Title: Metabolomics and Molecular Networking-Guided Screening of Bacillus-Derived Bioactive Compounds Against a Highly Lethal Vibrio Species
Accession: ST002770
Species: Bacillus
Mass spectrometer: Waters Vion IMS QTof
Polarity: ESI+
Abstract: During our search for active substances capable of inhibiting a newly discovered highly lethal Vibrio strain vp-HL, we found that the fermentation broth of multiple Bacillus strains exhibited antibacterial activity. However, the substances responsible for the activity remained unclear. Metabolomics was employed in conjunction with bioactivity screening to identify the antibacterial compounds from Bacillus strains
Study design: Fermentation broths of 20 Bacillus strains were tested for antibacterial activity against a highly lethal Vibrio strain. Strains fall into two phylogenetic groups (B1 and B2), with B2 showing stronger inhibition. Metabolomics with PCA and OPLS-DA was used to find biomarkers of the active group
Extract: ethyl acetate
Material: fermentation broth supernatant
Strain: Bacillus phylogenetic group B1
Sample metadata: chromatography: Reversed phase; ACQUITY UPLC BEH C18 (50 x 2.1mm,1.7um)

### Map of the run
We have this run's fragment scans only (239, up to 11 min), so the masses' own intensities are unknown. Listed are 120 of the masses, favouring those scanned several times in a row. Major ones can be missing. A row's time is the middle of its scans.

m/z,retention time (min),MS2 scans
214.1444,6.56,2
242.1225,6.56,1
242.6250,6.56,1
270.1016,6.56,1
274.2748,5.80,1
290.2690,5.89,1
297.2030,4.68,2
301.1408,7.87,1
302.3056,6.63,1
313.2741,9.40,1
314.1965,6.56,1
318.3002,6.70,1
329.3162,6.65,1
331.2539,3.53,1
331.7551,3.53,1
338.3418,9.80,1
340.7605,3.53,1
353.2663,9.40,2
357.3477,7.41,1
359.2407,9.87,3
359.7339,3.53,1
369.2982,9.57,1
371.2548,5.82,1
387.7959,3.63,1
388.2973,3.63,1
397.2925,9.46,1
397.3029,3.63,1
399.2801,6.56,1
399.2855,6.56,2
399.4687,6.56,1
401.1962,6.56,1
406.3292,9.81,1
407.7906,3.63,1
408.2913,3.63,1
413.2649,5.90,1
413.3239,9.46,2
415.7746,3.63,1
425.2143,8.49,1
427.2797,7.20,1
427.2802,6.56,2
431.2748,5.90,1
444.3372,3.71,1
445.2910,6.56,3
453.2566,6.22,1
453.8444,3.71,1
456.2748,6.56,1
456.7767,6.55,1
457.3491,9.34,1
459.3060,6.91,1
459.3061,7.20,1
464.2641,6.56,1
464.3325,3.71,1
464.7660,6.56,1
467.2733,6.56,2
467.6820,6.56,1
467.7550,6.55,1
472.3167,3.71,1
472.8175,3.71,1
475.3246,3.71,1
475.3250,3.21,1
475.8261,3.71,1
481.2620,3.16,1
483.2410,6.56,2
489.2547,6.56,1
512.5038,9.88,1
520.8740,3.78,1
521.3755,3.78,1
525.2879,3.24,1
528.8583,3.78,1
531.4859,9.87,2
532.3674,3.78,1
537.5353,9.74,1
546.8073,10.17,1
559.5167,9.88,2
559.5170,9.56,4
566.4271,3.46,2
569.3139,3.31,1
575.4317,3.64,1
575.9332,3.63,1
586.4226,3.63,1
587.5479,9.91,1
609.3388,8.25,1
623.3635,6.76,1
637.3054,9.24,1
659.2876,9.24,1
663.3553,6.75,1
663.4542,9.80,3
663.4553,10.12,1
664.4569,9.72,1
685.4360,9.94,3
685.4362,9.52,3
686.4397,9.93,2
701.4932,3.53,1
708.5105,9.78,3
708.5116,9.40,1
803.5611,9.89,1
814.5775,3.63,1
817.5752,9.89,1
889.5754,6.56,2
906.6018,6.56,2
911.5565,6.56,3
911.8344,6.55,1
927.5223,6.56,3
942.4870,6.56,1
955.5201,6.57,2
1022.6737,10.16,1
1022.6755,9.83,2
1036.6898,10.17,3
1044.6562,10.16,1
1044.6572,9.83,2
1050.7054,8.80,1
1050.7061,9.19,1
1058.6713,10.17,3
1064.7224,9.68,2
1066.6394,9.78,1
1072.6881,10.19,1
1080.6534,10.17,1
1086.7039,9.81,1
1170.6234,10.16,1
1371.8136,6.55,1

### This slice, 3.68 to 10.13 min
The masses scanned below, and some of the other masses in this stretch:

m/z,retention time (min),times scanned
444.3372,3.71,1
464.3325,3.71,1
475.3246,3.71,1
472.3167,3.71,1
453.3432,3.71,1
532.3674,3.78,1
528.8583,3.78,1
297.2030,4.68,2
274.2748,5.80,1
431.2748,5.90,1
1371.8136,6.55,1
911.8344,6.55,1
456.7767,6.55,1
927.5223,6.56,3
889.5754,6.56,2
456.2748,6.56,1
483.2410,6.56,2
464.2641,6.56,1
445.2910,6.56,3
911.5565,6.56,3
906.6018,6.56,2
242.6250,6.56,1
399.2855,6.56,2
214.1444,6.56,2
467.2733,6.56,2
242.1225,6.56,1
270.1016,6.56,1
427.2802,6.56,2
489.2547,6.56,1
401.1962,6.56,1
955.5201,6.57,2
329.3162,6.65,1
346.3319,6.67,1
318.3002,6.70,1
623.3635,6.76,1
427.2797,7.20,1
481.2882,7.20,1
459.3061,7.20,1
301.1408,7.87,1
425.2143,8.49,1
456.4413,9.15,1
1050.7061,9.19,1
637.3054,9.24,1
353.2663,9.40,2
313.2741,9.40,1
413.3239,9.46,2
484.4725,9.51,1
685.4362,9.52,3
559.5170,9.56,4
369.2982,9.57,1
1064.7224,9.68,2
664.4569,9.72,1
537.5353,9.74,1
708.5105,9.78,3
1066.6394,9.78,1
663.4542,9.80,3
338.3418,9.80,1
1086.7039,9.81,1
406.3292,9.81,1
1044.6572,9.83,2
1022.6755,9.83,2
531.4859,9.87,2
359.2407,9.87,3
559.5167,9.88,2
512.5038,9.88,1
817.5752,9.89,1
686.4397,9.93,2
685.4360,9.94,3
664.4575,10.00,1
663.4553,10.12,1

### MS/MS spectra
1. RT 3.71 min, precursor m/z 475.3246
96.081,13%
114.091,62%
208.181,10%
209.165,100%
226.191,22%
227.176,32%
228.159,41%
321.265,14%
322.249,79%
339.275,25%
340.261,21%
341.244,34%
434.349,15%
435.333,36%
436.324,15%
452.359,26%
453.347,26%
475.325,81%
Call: [M+Na]+ of C24H44N4O4, probably O=C1CCCCCNC(=O)CCCCCNC(=O)CCCCCNC(=O)CCCCCN1. This ion alone may not settle the call. (p = 0.73).
Annotated peaks:
  475.325: C24H44N4NaO4+ (precursor)
  435.333: C24H43N4O3+ (HNaO lost)
  322.249: C18H32N3O2+
  321.265: C18H33N4O+
  228.159: C12H22NO3+
  226.191: C12H24N3O+
  209.165: C12H21N2O+
  208.181: C12H22N3+
  114.091: C6H12NO+
  96.081: C6H10N+

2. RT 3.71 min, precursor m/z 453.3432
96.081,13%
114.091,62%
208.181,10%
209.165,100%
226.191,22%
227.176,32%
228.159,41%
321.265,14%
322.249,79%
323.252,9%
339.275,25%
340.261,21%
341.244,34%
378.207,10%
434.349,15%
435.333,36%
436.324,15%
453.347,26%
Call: Appears at about the same time as scan 1, and the two masses fit one molecule, C24H44N4O4, as [M+Na]+ there and [M+H]+ here. The ion is then C24H45N4O4+.
Annotated peaks:
  453.347: C24H45N4O4+ (precursor)
  435.333: C24H43N4O3+ (H2O lost)
  341.244: C18H33N2O4+
  339.275: C18H35N4O2+
  322.249: C18H32N3O2+
  321.265: C18H33N4O+
  228.159: C12H22NO3+
  227.176: C12H23N2O2+
  226.191: C12H24N3O+
  209.165: C12H21N2O+
  208.181: C12H22N3+
  114.091: C6H12NO+
  96.081: C6H10N+

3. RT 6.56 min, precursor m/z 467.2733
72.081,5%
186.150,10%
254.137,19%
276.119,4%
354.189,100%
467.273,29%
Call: Likely formula C22H40N2O7 ([M+Na]+, ion C22H40N2NaO7+). (p = 0.98).
Annotated peaks:
  467.273: C22H40N2NaO7+ (precursor)
  276.119: C13H19NNaO4+
  254.137: C11H21NNaO4+
  186.150: C10H20NO2+
  72.081: C4H10N+

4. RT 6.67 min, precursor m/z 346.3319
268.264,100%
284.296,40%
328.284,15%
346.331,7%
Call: Composition C20H44NO3+; not identified further. (p = 0.99).
Annotated peaks:
  346.331: C20H44NO3+ (precursor)
  284.296: C18H38NO+ (C2H6O2 lost)
  268.264: C17H34NO+

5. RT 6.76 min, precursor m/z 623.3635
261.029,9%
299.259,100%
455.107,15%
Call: Ion formula probably C30H55O13+. (p = 0.83).
Possible structures for C30H54O13 [M+H]+ (probability):
  17-hydroxyoctadec-9-enoic acid 17-O-sophoroside, CC(CCCCCCC=CCCCCCCCC(=O)O)OC1OC(CO)C(O)C(O)C1OC1OC(CO)C(O)C(O)C1O: 0.20
  18-hydroxyoctadec-9-enoic acid 18-O-sophoroside, O=C(O)CCCCCCCC=CCCCCCCCCOC1OC(CO)C(O)C(O)C1OC1OC(CO)C(O)C(O)C1O: 0.08
  other: 0.72
Annotated peaks:
  299.259: C18H35O3+

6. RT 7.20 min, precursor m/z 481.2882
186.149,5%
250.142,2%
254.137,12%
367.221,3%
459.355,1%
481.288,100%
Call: Likely formula C23H42N2O7 ([M+Na]+, ion C23H42N2NaO7+). (p = 0.98). Likely class: Peptidomimetics.
Possible structures for C23H42N2O7 [M+Na]+ (probability):
  Subenniatin B, CCC(C)C(C(=O)OC(C(=O)N(C)C(C(=O)O)C(C)C)C(C)C)N(C)C(=O)C(O)C(C)C: 0.04
  COC(=O)C(C(C)C)N(C)C(=O)C(OC(=O)C(C(C)C)N(C)C(=O)C(O)C(C)C)C(C)C (in silico): 0.03
  CC(C)CC(C(=O)O)N(C)C(=O)C(OC(=O)C(C(C)C)N(C)C(=O)C(O)C(C)C)C(C)C (in silico): 0.03
  other: 0.90
Annotated peaks:
  481.288: C23H42N2NaO7+ (precursor)
  254.137: C11H21NNaO4+
  250.142: C12H21NNaO3+
  186.149: C10H20NO2+

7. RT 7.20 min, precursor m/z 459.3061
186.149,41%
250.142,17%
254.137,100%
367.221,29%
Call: Appears at about the same time as scan 6, and together they fit one molecule, C23H42N2O7, as [M+Na]+ there and [M+H]+ here. The ion is then C23H43N2O7+.
Annotated peaks:
  186.149: C10H20NO2+

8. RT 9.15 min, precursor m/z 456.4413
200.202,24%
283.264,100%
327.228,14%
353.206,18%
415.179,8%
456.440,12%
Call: Composition C28H58NO3+; not identified further. (p = 0.95).
Annotated peaks:
  456.440: C28H58NO3+ (precursor)
  283.264: C18H35O2+
  200.202: C12H26NO+

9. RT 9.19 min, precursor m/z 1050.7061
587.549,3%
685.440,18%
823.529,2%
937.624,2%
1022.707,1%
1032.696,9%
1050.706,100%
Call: Composition C54H96N7O13+; not identified further. (p = 0.99).
Annotated peaks:
  1050.706: C54H96N7O13+ (precursor)
  1032.696: C54H94N7O12+ (H2O lost)
  1022.707: C53H96N7O12+ (CO lost)
  823.529: C44H75N2O12+

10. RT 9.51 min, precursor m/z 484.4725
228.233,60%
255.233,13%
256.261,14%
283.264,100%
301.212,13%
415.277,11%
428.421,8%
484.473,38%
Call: Ion formula probably C30H62NO3+. (p = 0.84).
Possible structures for C30H61NO3 [M+H]+ (probability):
  CCCCCCCCCCCCCCCC(=O)OCCN(CCO)CCCCCCCCCC (in silico): 0.10
  other: 0.90
Annotated peaks:
  484.473: C30H62NO3+ (precursor)
  283.264: C18H35O2+
  228.233: C14H30NO+

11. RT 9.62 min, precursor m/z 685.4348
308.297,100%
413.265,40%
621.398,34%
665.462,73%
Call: Composition C42H63NaO4P+; not identified further. This scan alone may not settle the call. Much of the strong signal is not assigned to this ion.

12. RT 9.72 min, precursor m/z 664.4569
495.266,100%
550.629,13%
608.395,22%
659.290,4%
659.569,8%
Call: Ion formula probably C42H64O4P+. The selected precursor is its M+1 isotope peak. (p = 0.69)

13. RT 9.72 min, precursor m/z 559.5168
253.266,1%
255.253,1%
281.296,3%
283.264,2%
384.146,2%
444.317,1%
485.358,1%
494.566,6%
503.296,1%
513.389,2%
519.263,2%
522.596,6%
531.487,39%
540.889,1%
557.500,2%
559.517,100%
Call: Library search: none. Tentative formulas, best first: C36H67N2O2+ 0.11. Neutral losses: C2H4 to 531.487.

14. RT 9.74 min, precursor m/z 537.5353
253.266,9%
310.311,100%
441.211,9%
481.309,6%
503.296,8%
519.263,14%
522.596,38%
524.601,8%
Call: Ion formula probably C34H69N2O2+. (p = 0.66).
Annotated peaks:
  310.311: C20H40NO+

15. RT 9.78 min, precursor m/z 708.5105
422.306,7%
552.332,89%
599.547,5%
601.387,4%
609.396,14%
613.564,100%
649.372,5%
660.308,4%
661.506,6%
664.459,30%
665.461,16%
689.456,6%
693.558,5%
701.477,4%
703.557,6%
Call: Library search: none. Tentative formulas, best first: C37H76NO7P2+ 0.24.

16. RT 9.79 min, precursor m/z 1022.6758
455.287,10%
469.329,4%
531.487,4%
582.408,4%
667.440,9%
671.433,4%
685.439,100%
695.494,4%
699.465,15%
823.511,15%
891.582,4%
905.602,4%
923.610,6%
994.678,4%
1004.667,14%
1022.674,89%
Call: [M+H]+ of C52H91N7O13; probably Surfactin B, CC(C)CCCCCCCCC1CC(=O)NC(CCC(=O)O)C(=O)NC(CC(C)C)C(=O)NC(CC(C)C)C(=O)NC(C(C)C)C(=O)NC(CC(=O)O)C(=O)NC(CC(C)C)C(=O)NC(CC(C)C)C(=O)O1 or a near isomer. (p = 0.89).
Annotated peaks:
  1022.674: C52H92N7O13+ (precursor)
  1004.667: C52H90N7O12+ (H2O lost)
  823.511: C44H73NO13+•

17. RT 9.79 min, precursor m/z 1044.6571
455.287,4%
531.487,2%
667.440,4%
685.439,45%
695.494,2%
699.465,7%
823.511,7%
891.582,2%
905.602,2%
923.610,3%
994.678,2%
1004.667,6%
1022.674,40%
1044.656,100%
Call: Appears at about the same time as scan 16, and the two masses fit one molecule, C52H91N7O13, as [M+H]+ there and [M+Na]+ here. [M+Na]+ of C52H91N7O13; probably Surfactin B, CC(C)CCCCCCCCC1CC(=O)NC(CCC(=O)O)C(=O)NC(CC(C)C)C(=O)NC(CC(C)C)C(=O)NC(C(C)C)C(=O)NC(CC(=O)O)C(=O)NC(CC(C)C)C(=O)NC(CC(C)C)C(=O)O1 or a near isomer. (p = 0.77)

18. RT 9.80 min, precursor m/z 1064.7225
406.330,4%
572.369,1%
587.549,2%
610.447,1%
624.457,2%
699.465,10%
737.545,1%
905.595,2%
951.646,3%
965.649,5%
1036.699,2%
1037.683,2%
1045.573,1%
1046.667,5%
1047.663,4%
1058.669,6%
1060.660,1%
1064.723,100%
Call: Ion formula probably C55H98N7O13+. (p = 0.54).
Possible structures for C55H97N7O13 [M+H]+ (probability):
  CCC(C)C1NC(=O)C(CC(C)C)NC(=O)C(CC(=O)O)NC(=O)C(CC(C)C)NC(=O)C(CC(C)C)NC(=O)C(CC(C)C)NC(=O)C(CCC(=O)O)NC(=O)CC(CCCCCCCCCCC(C)C)OC1=O: 0.13
  Pumilacidin D, CC(C)CCCCCCCCCCCC1CC(O)=NC(CCC(=O)O)C(O)=NC(CC(C)C)C(O)=NC(CC(C)C)C(O)=NC(CC(C)C)C(O)=NC(CC(=O)O)C(O)=NC(CC(C)C)C(O)=NC(C(C)C)C(=O)O1: 0.08
  Daitocidin B2, CCCCCCCCCCCCCC1CC(O)=NC(CCC(=O)O)C(O)=NC(CC(C)C)C(O)=NC(CC(C)C)C(O)=NC(CC(C)C)C(O)=NC(CC(=O)O)C(O)=NC(CC(C)C)C(O)=NC(C(C)CC)C(=O)O1: 0.05
  Daitocidin A2, CCCCCCCCCCCCCCC1CC(O)=NC(CCC(=O)O)C(O)=NC(CC(C)C)C(O)=NC(CC(C)C)C(O)=NC(CC(C)C)C(O)=NC(CC(=O)O)C(O)=NC(CC(C)C)C(O)=NC(C(C)C)C(=O)O1: 0.03
  other: 0.71
Annotated peaks:
  1064.723: C55H98N7O13+ (precursor)
  1036.699: C54H96N6O13+•
  965.649: C50H89N6O12+ (C5H9NO lost)
  951.646: C54H87N4O10+

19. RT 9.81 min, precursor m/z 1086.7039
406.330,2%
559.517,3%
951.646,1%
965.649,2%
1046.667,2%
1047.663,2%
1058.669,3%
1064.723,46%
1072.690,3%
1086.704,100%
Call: Ion formula probably C55H97N7NaO13+. This ion alone may not settle the call.

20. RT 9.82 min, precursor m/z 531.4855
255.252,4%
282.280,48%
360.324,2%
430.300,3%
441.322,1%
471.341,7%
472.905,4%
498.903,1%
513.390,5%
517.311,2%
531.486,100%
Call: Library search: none. Tentative formulas, best first: C34H63N2O2+ 0.11.

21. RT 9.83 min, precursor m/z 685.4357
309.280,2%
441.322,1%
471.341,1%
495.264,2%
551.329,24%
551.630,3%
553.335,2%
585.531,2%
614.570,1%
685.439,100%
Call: [M+Na]+ of C42H63O4P; best candidate, uncertain: Tris(2,4-di-tert-butylphenyl)phosphate, CC(C)(C)c1ccc(OP(=O)(Oc2ccc(C(C)(C)C)cc2C(C)(C)C)Oc2ccc(C(C)(C)C)cc2C(C)(C)C)c(C(C)(C)C)c1. (p = 0.51).
Possible structures for C42H63O4P [M+Na]+ (probability):
  Tris(2,4-di-tert-butylphenyl)phosphate, CC(C)(C)c1ccc(OP(=O)(Oc2ccc(C(C)(C)C)cc2C(C)(C)C)Oc2ccc(C(C)(C)C)cc2C(C)(C)C)c(C(C)(C)C)c1: 0.51
  other: 0.49

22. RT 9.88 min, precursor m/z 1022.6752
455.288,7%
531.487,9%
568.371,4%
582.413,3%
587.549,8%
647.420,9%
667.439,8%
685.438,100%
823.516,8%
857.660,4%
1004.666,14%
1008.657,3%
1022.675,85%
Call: [M+H]+ of C52H91N7O13; probably Surfactin B, CC(C)CCCCCCCCC1CC(=O)NC(CCC(=O)O)C(=O)NC(CC(C)C)C(=O)NC(CC(C)C)C(=O)NC(C(C)C)C(=O)NC(CC(=O)O)C(=O)NC(CC(C)C)C(=O)NC(CC(C)C)C(=O)O1 or a near isomer. (p = 0.74). Likely class: Peptidomimetics.
Annotated peaks:
  1022.675: C52H92N7O13+ (precursor)
  1004.666: C52H90N7O12+ (H2O lost)

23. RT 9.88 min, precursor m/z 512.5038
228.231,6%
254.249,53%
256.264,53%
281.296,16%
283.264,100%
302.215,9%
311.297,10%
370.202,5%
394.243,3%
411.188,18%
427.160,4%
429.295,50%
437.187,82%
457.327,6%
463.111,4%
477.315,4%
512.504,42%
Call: Ion formula probably C32H66NO3+. (p = 0.88).
Annotated peaks:
  512.504: C32H66NO3+ (precursor)
  283.264: C18H35O2+
  256.264: C16H34NO+
  254.249: C16H32NO+
  228.231: C14H30NO+

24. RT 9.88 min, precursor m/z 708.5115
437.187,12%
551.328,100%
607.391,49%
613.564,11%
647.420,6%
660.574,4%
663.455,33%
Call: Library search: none. Tentative formulas, best first: C37H76NO7P2+ 0.08. Neutral losses: C2H7N to 663.455.

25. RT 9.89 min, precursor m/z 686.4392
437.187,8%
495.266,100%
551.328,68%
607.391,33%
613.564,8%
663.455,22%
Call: [M+Na]+ of C42H63O4P; a weak lead is Tris(2,4-di-tert-butylphenyl)phosphate, CC(C)(C)c1ccc(OP(=O)(Oc2ccc(C(C)(C)C)cc2C(C)(C)C)Oc2ccc(C(C)(C)C)cc2C(C)(C)C)c(C(C)(C)C)c1 or something close to it. The selected precursor is its M+1 isotope peak. (p = 0.66)

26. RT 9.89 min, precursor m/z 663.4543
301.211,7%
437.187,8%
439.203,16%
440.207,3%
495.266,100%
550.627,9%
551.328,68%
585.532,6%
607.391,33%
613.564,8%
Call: [M+H]+ of C42H63O4P, probably Tris(2,4-di-tert-butylphenyl)phosphate, CC(C)(C)c1ccc(OP(=O)(Oc2ccc(C(C)(C)C)cc2C(C)(C)C)Oc2ccc(C(C)(C)C)cc2C(C)(C)C)c(C(C)(C)C)c1. (p = 0.78).
Possible structures for C42H63O4P [M+H]+ (probability):
  Tris(2,4-di-tert-butylphenyl)phosphate, CC(C)(C)c1ccc(OP(=O)(Oc2ccc(C(C)(C)C)cc2C(C)(C)C)Oc2ccc(C(C)(C)C)cc2C(C)(C)C)c(C(C)(C)C)c1: 0.78
  tris(3,5-ditert-butylphenyl) phosphate, CC(C)(C)c1cc(OP(=O)(Oc2cc(C(C)(C)C)cc(C(C)(C)C)c2)Oc2cc(C(C)(C)C)cc(C(C)(C)C)c2)cc(C(C)(C)C)c1: 0.04
  other: 0.18
Annotated peaks:
  607.391: C38H56O4P+ (C4H8 lost)
  551.328: C34H48O4P+
  495.266: C30H40O4P+
  439.203: C26H32O4P+
  437.187: C26H30O4P+

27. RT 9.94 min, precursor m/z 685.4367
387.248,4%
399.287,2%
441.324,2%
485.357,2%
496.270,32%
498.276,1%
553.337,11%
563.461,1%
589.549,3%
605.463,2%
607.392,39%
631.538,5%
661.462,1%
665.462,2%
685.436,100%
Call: [M+Na]+ of C42H63O4P; a weak lead is Tris(2,4-di-tert-butylphenyl)phosphate, CC(C)(C)c1ccc(OP(=O)(Oc2ccc(C(C)(C)C)cc2C(C)(C)C)Oc2ccc(C(C)(C)C)cc2C(C)(C)C)c(C(C)(C)C)c1 or something close to it. This scan alone may not settle the call. (p = 0.65).
Possible structures for C42H63O4P [M+Na]+ (probability):
  Tris(2,4-di-tert-butylphenyl)phosphate, CC(C)(C)c1ccc(OP(=O)(Oc2ccc(C(C)(C)C)cc2C(C)(C)C)Oc2ccc(C(C)(C)C)cc2C(C)(C)C)c(C(C)(C)C)c1: 0.23
  other: 0.77
Annotated peaks:
  685.436: C42H63NaO4P+ (precursor)
  496.270: C28H42NaO4P+•

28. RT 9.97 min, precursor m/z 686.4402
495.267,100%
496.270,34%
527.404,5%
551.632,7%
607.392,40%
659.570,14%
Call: [M+Na]+ of C42H63O4P; a weak lead is Tris(2,4-di-tert-butylphenyl)phosphate, CC(C)(C)c1ccc(OP(=O)(Oc2ccc(C(C)(C)C)cc2C(C)(C)C)Oc2ccc(C(C)(C)C)cc2C(C)(C)C)c(C(C)(C)C)c1 or something close to it. The selected precursor is its M+1 isotope peak. (p = 0.60)

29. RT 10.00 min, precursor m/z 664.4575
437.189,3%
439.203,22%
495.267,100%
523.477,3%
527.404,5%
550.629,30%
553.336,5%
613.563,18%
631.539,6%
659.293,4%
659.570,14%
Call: Ion formula probably C42H64O4P+. The selected precursor is its M+1 isotope peak. (p = 0.51)

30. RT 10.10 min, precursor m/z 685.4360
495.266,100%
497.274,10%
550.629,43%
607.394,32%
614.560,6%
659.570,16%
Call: [M+Na]+ of C42H63O4P; a weak lead is Tris(2,4-di-tert-butylphenyl)phosphate, CC(C)(C)c1ccc(OP(=O)(Oc2ccc(C(C)(C)C)cc2C(C)(C)C)Oc2ccc(C(C)(C)C)cc2C(C)(C)C)c(C(C)(C)C)c1 or something close to it. This scan alone may not settle the call. (p = 0.67).
Possible structures for C42H63O4P [M+Na]+ (probability):
  Tris(2,4-di-tert-butylphenyl)phosphate, CC(C)(C)c1ccc(OP(=O)(Oc2ccc(C(C)(C)C)cc2C(C)(C)C)Oc2ccc(C(C)(C)C)cc2C(C)(C)C)c(C(C)(C)C)c1: 0.23
  other: 0.77
Annotated peaks:
  607.394: C38H56O4P+ (C4H7Na lost)

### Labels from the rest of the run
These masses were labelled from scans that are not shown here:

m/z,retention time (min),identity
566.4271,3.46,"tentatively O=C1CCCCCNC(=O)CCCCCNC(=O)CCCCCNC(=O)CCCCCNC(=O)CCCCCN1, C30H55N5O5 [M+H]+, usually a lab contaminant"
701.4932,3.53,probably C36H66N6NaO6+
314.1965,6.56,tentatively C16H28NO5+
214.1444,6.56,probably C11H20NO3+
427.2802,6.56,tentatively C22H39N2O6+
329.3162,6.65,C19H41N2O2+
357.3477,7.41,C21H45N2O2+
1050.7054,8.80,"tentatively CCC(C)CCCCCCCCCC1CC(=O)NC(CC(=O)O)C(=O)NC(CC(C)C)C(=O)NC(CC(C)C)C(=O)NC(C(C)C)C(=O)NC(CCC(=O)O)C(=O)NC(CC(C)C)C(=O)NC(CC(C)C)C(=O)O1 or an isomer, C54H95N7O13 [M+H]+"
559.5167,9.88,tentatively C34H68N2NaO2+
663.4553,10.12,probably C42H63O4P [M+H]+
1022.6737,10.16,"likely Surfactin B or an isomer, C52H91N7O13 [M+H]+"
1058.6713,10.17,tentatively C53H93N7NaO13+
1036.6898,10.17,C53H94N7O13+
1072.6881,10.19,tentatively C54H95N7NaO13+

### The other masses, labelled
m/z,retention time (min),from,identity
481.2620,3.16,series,"likely an ethoxylated polymer, one of a series with steps of C2H4O"
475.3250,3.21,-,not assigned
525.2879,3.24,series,"likely an ethoxylated polymer, one of a series with steps of C2H4O"
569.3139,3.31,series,"likely an ethoxylated polymer, one of a series with steps of C2H4O"
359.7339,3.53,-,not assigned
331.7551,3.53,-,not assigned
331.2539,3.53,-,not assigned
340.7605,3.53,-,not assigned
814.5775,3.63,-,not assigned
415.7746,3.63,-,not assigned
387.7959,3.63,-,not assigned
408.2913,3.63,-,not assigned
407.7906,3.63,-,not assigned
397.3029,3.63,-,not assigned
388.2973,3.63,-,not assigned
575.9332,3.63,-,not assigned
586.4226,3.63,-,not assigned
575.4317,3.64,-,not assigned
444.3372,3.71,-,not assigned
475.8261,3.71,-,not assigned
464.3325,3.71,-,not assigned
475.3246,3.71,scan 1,"likely O=C1CCCCCNC(=O)CCCCCNC(=O)CCCCCNC(=O)CCCCCN1, C24H44N4O4 [M+Na]+, usually a lab contaminant"
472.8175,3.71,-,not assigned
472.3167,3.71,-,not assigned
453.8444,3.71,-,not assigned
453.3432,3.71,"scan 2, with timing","probably [M+H]+ of the molecule that gives 475.3246 (likely O=C1CCCCCNC(=O)CCCCCNC(=O)CCCCCNC(=O)CCCCCN1), usually a lab contaminant"
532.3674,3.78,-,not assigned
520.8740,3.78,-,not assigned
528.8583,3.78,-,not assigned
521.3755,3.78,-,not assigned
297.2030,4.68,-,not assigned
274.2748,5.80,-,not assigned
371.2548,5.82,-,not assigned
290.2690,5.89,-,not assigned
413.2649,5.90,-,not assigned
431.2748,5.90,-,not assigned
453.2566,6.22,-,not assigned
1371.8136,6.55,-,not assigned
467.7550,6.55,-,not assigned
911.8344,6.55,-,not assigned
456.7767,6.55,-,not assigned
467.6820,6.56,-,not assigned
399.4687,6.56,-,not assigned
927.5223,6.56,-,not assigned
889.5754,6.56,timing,probably [2M+H]+ of the molecule that gives 467.2733 (C22H40N2O7)
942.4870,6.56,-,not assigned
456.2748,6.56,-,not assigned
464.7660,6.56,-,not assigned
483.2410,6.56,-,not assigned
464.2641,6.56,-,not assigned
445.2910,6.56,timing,probably [M+H]+ of the molecule that gives 467.2733 (C22H40N2O7)
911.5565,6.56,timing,probably [2M+Na]+ of the molecule that gives 467.2733 (C22H40N2O7)
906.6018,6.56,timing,probably [2M+NH4]+ of the molecule that gives 467.2733 (C22H40N2O7)
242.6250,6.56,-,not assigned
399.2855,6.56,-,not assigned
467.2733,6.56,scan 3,probably C22H40N2O7 [M+Na]+
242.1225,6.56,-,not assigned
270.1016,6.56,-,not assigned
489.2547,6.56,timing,probably [M+2Na-H]+ of the molecule that gives 467.2733 (C22H40N2O7)
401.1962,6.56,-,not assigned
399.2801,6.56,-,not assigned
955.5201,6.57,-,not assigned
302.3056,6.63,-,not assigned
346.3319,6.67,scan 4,C20H44NO3+
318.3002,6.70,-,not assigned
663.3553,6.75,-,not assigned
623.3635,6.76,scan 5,tentatively C30H55O13+
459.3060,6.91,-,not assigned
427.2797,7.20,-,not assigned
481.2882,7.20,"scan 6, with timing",probably [M+Na]+ of the molecule that gives 459.3061 (C23H42N2O7)
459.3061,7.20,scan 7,probably C23H42N2O7 [M+H]+
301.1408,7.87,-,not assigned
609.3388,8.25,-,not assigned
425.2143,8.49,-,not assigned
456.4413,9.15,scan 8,C28H58NO3+
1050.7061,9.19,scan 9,C54H96N7O13+
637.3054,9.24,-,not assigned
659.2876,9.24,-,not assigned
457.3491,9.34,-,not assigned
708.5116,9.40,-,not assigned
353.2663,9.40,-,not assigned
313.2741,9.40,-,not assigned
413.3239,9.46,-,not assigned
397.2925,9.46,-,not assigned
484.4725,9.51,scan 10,tentatively C30H62NO3+
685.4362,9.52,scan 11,probably C42H63NaO4P+ (the spectrum may be mixed)
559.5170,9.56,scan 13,not assigned
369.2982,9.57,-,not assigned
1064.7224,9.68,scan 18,tentatively C55H98N7O13+
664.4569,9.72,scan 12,perhaps an isotope peak of C42H64O4P+
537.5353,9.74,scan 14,tentatively C34H69N2O2+
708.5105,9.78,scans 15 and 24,not assigned
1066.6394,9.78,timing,probably [M+2Na-H]+ of the molecule that gives 1022.6755 (likely Surfactin B or an isomer)
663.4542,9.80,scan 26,"likely Tris(2,4-di-tert-butylphenyl)phosphate, C42H63O4P [M+H]+, usually a lab contaminant"
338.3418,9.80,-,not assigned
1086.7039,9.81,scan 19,tentatively C55H97N7NaO13+
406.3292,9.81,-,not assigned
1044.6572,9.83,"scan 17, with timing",probably [M+Na]+ of the molecule that gives 1022.6755 (likely Surfactin B or an isomer)
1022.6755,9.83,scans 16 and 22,"likely Surfactin B or an isomer, C52H91N7O13 [M+H]+"
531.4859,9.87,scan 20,not assigned
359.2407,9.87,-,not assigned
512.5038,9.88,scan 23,tentatively C32H66NO3+
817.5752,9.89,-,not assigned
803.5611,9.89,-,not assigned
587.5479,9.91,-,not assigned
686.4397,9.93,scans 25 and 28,perhaps an isotope peak of C42H63NaO4P+
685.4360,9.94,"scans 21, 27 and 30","tentatively Tris(2,4-di-tert-butylphenyl)phosphate, C42H63O4P [M+Na]+, usually a lab contaminant"
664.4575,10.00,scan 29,perhaps an isotope peak of C42H64O4P+
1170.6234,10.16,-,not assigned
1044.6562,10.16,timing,probably [M+Na]+ of the molecule that gives 1022.6737 (likely Surfactin B or an isomer)
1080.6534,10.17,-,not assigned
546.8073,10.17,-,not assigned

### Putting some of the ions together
- At 3.71 min, 2 masses probably come from one molecule, likely O=C1CCCCCNC(=O)CCCCCNC(=O)CCCCCNC(=O)CCCCCN1 (C24H44N4O4), usually a lab contaminant: 475.3246 [M+Na]+ and 453.3432 [M+H]+.
- At 6.56 min, 6 masses probably come from one molecule, C22H40N2O7: 467.2733 [M+Na]+, 445.2910 [M+H]+, 489.2547 [M+2Na-H]+, 889.5754 [2M+H]+, 911.5565 [2M+Na]+ and 906.6018 [2M+NH4]+.
- At 7.20 min, 2 masses probably come from one molecule, C23H42N2O7: 459.3061 [M+H]+ and 481.2882 [M+Na]+.
- At 9.83 min, 3 masses probably come from one molecule, likely Surfactin B or an isomer (C52H91N7O13): 1022.6755 [M+H]+, 1044.6572 [M+Na]+ and 1066.6394 [M+2Na-H]+.
- At 10.16 min, 2 masses probably come from one molecule, likely Surfactin B or an isomer (C52H91N7O13): 1022.6737 [M+H]+ and 1044.6562 [M+Na]+.